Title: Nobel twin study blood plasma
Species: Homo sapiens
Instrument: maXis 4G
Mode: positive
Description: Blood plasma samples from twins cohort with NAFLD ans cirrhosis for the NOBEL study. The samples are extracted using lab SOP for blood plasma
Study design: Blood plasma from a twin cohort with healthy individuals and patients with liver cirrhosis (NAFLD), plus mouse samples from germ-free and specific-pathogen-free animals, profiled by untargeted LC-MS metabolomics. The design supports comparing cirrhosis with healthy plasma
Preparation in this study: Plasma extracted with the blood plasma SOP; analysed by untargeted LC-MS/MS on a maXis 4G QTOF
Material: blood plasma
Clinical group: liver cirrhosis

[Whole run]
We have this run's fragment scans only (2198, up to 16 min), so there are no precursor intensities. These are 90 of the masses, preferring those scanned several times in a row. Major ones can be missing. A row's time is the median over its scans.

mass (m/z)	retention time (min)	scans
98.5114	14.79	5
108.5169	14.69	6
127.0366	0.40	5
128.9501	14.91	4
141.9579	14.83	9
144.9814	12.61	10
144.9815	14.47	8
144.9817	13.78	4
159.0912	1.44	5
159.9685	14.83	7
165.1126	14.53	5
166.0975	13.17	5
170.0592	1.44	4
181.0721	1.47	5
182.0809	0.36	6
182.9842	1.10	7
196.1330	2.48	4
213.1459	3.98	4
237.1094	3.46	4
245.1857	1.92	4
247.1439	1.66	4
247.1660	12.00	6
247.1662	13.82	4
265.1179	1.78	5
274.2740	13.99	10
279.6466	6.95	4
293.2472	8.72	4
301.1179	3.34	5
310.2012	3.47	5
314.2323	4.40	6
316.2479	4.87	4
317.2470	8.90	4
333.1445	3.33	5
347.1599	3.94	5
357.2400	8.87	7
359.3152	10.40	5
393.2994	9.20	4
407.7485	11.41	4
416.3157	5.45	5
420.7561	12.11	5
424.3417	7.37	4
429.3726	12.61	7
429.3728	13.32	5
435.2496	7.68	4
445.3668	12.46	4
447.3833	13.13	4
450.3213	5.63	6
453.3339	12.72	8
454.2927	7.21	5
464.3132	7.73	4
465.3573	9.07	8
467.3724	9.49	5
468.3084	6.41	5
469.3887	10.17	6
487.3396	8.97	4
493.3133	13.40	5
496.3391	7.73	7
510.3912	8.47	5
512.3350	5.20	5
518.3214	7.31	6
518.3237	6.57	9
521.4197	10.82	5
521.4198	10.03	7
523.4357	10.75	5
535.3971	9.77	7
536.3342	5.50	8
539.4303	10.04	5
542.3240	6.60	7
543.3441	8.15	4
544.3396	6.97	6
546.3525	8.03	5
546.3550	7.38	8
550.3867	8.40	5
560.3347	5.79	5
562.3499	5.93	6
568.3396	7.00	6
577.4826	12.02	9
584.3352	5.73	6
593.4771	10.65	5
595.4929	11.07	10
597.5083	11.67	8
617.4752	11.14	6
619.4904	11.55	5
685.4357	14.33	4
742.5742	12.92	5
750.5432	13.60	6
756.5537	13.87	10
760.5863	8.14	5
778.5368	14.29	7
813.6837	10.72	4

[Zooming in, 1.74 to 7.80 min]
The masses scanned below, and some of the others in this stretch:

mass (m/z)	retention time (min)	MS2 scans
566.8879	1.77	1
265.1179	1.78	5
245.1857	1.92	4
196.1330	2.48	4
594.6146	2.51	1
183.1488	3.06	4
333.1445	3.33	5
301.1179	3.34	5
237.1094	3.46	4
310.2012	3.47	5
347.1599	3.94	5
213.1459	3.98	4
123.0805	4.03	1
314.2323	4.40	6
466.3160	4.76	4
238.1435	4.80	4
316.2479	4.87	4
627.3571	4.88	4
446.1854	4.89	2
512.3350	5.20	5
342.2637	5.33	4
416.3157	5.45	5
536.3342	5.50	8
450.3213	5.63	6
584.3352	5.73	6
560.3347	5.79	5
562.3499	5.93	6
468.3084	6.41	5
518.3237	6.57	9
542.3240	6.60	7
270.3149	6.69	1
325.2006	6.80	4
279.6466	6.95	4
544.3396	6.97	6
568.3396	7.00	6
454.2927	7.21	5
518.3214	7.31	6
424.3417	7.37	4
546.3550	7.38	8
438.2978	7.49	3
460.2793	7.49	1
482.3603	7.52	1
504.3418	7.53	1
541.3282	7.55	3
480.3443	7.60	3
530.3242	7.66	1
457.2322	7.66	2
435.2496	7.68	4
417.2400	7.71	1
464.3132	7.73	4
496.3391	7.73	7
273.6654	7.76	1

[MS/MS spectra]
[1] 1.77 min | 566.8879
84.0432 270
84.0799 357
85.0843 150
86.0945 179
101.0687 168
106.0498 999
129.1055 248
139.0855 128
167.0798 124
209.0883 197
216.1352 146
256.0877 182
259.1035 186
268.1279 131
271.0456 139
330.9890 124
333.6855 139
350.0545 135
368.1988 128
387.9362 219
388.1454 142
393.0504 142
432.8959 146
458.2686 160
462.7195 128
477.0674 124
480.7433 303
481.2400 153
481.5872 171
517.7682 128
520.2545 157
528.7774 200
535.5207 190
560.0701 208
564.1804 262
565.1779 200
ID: Fragments with one fitting formula: 106.0498 C3H8NO3+, 84.0799 C5H10N+, 84.0432 C4H6NO+. Often a marker: 84.0799 (lysine or pipecolate immonium), 84.0432 (glutamate or glutamine fragment); isomers are possible.

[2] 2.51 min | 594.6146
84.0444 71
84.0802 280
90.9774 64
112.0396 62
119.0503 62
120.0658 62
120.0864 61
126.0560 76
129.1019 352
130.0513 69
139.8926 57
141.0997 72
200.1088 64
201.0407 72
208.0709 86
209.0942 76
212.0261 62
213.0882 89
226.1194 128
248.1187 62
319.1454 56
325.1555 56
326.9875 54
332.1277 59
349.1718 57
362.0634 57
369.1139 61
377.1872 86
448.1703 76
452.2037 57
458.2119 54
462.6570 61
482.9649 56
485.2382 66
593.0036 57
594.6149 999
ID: Fragments with one fitting formula: 129.1019 C6H13N2O+, 120.0658 C4H10NO3+, 112.0396 C5H6NO2+, 84.0802 C5H10N+, 84.0444 C4H6NO+. Often a marker: 84.0802 (lysine or pipecolate immonium), 84.0444 (glutamate or glutamine fragment); isomers are possible.

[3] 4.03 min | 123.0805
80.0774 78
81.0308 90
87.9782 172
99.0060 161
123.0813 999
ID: Best ion formula, uncertain: C8H11O+.

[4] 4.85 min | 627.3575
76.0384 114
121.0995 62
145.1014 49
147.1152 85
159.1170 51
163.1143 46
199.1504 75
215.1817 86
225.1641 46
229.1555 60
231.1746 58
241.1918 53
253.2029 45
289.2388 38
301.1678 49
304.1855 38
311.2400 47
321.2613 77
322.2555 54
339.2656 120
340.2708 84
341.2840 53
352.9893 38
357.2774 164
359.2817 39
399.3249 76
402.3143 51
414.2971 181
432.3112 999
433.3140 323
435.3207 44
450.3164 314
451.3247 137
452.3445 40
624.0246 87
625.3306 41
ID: Best ion formula, uncertain: C32H52NO11+. What was isolated is the M+1 isotope of that ion. Estimated probability 0.72.

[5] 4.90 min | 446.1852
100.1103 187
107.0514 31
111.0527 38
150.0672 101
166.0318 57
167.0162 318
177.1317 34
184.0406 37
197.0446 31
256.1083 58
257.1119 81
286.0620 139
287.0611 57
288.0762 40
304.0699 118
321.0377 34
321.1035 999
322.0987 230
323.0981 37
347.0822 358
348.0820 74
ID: C21H28N5O4S+; most likely C21H27N5O4S as [M+H]+. No structure assigned. Estimated probability 0.94.
Peaks: 322.0987: C18H16N3OS+; 321.1035: C19H17N2OS+; 288.0762: C9H14N5O4S+; 286.0620: C14H12N3O2S+; 167.0162: C8H7O2S+; 166.0318: C8H8NOS+; 150.0672: C9H10O2+•

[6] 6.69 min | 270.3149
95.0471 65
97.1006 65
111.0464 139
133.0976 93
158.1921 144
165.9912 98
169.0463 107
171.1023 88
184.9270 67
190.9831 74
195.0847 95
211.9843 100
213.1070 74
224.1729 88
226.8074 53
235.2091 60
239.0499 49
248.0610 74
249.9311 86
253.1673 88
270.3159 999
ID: Best ion formula, uncertain: C18H40N+. This scan alone may not settle the call.

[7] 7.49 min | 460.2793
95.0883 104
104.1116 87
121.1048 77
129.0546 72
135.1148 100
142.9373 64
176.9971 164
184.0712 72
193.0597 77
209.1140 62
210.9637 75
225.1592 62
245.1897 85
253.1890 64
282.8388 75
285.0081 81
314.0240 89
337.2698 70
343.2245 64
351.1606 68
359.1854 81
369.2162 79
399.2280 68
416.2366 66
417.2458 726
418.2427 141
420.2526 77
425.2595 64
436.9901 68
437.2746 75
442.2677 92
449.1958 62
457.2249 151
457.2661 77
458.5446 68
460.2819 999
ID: Losses from the precursor: H2O to 442.2677, C3H9NO2 to 369.2162. Fragments with one fitting formula: 129.0546 C6H9O3+.

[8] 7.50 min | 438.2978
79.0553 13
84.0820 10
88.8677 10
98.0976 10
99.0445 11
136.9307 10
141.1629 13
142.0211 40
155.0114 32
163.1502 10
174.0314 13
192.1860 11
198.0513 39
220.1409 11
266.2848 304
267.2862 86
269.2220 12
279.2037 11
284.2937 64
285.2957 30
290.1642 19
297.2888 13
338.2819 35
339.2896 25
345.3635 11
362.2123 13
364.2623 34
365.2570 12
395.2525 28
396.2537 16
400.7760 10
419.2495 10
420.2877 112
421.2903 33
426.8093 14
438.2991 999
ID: Tentatively the lipid LPE O-16:1 (C21H44NO6P, [M+H]+). Estimated probability 0.63.
Peaks: 438.2991: C21H45NO6P+ precursor; 420.2877: C21H43NO5P+ (loss of H2O); 395.2525: C19H40O6P+ (loss of C2H5N); 339.2896: C21H39O3+; 338.2819: C17H41NO3P+; 284.2937: C18H38NO+; 266.2848: C18H36N+; 198.0513: C5H13NO5P+; 174.0314: C6H9NO3P+; 141.1629: C10H21+

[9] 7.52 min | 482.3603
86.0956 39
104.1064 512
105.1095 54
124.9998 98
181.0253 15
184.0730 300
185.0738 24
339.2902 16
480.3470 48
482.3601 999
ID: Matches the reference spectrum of LPC O-16:0: C24H52NO6P, ion [M+H]+.
Peaks: 482.3601: C24H53NO6P+ precursor; 184.0730: C5H15NO4P+; 124.9998: C2H6O4P+; 104.1064: C5H14NO+; 86.0956: C5H12N+

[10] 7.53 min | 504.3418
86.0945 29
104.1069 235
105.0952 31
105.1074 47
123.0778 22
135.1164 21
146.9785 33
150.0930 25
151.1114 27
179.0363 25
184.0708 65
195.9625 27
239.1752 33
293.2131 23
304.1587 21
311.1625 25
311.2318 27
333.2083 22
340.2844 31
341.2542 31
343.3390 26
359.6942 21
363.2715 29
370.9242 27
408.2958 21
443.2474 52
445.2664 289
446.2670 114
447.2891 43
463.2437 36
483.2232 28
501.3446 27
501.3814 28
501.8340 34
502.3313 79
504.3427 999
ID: Appears at about the same time as scan 9, and the two masses fit one molecule, C24H52NO6P, as [M+H]+ there and [M+Na]+ here. Tentatively the lipid LPC O-16:0 (C24H52NO6P, [M+Na]+). Estimated probability 0.58.
Peaks: 504.3427: C24H52NNaO6P+ precursor; 445.2664: C21H43NaO6P+ (loss of C3H9N); 340.2844: C20H38NO3+; 311.2318: C15H36O4P+; 311.1625: C13H28O6P+; 151.1114: C10H15O+; 135.1164: C10H15+; 123.0778: C6H12NaO+; 104.1069: C5H14NO+

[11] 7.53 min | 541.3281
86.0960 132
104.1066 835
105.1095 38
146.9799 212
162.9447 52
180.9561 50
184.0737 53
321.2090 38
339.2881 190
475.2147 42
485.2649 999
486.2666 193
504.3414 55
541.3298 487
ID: Losses from the precursor: C4H8 to 485.2649. Fragments with one fitting formula: 104.1066 C5H14NO+, 86.0960 C5H12N+. Often a marker: 104.1066 (choline); isomers are possible.

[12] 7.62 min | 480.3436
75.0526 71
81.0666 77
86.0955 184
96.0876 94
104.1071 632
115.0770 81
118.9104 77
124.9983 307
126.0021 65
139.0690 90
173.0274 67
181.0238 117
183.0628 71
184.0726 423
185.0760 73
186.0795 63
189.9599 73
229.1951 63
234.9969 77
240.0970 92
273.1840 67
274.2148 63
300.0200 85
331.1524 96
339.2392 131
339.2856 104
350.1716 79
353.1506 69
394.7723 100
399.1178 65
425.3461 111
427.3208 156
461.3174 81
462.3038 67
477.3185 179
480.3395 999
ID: Fragments with one fitting formula: 104.1071 C5H14NO+, 86.0955 C5H12N+. Often a marker: 104.1071 (choline); isomers are possible.

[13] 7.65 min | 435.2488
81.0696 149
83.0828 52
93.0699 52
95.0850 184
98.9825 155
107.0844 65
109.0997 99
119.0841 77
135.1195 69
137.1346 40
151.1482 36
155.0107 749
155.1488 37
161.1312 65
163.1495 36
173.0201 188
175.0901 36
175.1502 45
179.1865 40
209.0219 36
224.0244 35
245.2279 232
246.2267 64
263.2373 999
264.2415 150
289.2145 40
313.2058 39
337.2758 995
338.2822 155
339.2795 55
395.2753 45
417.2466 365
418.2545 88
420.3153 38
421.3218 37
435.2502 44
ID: Tentatively the lipid LPA 18:2 (C21H39O7P, [M+H]+). This scan alone may not settle the call. Estimated probability 0.69.
Peaks: 435.2502: C21H40O7P+ precursor; 289.2145: C19H29O2+; 263.2373: C18H31O+; 173.0201: C3H10O6P+; 161.1312: C12H17+; 155.0107: C3H8O5P+; 107.0844: C8H11+; 95.0850: C7H11+; 93.0699: C7H9+; 81.0696: C6H9+

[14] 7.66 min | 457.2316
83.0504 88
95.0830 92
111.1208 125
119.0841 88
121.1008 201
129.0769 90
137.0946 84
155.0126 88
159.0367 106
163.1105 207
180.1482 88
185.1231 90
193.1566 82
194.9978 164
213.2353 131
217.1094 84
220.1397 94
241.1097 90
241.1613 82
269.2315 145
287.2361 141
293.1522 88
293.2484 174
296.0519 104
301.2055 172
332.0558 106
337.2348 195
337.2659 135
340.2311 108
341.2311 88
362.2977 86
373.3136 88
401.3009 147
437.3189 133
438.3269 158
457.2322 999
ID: Elutes with scan 13, and the two masses fit one molecule, C21H39O7P, as [M+H]+ there and [M+Na]+ here. That would make the ion C21H39NaO7P+.

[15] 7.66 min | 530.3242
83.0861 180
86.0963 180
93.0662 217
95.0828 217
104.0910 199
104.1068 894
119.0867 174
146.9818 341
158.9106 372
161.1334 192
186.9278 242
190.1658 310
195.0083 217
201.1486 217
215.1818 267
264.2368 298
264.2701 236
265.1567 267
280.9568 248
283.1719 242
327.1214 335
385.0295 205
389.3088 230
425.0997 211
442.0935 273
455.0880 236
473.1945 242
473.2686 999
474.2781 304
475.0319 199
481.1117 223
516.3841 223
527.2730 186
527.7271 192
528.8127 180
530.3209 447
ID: Ion formula C27H49NO7P+; adduct and structure open. This scan alone may not settle the call.

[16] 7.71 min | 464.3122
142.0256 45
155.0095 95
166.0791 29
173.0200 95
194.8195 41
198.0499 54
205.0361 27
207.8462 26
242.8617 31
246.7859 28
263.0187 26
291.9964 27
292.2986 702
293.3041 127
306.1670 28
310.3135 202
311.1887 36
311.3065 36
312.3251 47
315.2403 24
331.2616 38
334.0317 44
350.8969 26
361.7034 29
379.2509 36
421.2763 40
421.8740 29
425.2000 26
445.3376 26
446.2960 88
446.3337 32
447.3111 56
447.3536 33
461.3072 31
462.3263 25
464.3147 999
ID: Likely the lipid LPE O-18:2 (C23H46NO6P, [M+H]+). Estimated probability 0.74.
Peaks: 464.3147: C23H47NO6P+ precursor; 331.2616: C22H35O2+; 312.3251: C20H42NO+; 292.2986: C20H38N+; 173.0200: C3H10O6P+; 155.0095: C3H8O5P+; 142.0256: C2H9NO4P+

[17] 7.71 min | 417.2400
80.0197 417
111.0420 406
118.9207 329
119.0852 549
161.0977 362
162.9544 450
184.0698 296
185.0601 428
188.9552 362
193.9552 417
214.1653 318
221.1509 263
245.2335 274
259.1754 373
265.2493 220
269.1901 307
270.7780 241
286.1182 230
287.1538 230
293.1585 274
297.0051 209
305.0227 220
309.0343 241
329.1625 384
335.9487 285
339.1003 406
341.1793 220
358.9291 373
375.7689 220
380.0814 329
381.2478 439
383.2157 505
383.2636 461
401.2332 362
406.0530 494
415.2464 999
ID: Best ion formula, uncertain: C21H38O6P+. This scan alone may not settle the call. Much of the strong signal is not assigned to this ion.

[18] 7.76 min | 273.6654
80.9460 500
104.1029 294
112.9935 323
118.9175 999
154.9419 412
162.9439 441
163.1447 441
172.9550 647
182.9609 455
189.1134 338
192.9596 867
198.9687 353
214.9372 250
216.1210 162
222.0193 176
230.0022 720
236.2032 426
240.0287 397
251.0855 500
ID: Reads as inorganic or metal-containing ion. This scan alone may not settle the call. Estimated probability 0.78.

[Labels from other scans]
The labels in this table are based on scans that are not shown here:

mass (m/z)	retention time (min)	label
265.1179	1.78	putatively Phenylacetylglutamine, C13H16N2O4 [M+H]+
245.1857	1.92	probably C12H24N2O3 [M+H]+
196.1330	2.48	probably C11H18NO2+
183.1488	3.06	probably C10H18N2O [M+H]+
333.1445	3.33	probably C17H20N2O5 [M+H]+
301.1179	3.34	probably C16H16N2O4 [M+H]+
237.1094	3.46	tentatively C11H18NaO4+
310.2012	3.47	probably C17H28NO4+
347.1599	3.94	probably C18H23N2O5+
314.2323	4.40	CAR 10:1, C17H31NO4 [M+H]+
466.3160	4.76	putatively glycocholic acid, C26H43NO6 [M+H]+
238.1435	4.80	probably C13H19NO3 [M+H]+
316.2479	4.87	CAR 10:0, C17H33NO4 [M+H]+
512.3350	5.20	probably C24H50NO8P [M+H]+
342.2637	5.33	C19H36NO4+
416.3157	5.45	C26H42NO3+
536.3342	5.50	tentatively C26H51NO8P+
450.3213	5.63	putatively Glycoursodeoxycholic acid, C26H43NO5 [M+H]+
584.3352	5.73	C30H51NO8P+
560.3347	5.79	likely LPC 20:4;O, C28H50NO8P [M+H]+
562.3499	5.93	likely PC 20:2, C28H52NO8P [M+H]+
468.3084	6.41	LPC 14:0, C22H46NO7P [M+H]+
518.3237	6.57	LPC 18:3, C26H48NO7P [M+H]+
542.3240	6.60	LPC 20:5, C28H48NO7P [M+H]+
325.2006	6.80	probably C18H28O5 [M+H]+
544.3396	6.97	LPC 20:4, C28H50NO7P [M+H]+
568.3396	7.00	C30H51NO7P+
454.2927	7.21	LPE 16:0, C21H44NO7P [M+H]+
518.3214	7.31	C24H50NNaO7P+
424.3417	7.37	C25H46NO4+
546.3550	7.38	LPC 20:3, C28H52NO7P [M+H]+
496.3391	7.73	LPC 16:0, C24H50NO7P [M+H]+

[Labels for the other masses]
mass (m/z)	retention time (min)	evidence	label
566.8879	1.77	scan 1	unlabelled
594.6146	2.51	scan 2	unlabelled
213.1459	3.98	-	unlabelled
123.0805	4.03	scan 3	tentatively C8H11O+
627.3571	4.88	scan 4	perhaps an isotope peak of C32H52NO11+
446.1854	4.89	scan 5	probably C21H27N5O4S [M+H]+
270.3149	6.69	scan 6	tentatively C18H40N+
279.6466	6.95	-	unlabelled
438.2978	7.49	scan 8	tentatively LPE O-16:1, C21H44NO6P [M+H]+
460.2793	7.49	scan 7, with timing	probably [M+Na]+ of the molecule that gives 438.2978 (tentatively LPE O-16:1)
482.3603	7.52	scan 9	putatively LPC O-16:0, C24H52NO6P [M+H]+
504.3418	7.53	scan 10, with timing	probably [M+Na]+ of the molecule that gives 482.3603 (putatively LPC O-16:0)
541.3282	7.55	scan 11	unlabelled
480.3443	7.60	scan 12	unlabelled
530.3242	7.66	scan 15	probably C27H49NO7P+
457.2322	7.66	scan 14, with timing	probably [M+Na]+ of the molecule that gives 435.2496 (tentatively LPA 18:2)
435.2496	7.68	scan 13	tentatively LPA 18:2, C21H39O7P [M+H]+
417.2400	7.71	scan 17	tentatively C21H38O6P+ (the spectrum may be mixed)
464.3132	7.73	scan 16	likely LPE O-18:2, C23H46NO6P [M+H]+
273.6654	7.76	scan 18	probably an inorganic or metal-containing ion

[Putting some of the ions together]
- At 7.49 min, 2 masses probably come from one molecule, tentatively LPE O-16:1 (C21H44NO6P): 438.2978 [M+H]+ and 460.2793 [M+Na]+.
- At 7.52 min, 2 masses probably come from one molecule, putatively LPC O-16:0 (C24H52NO6P): 482.3603 [M+H]+ and 504.3418 [M+Na]+.
- At 7.68 min, 2 masses probably come from one molecule, tentatively LPA 18:2 (C21H39O7P): 435.2496 [M+H]+ and 457.2322 [M+Na]+.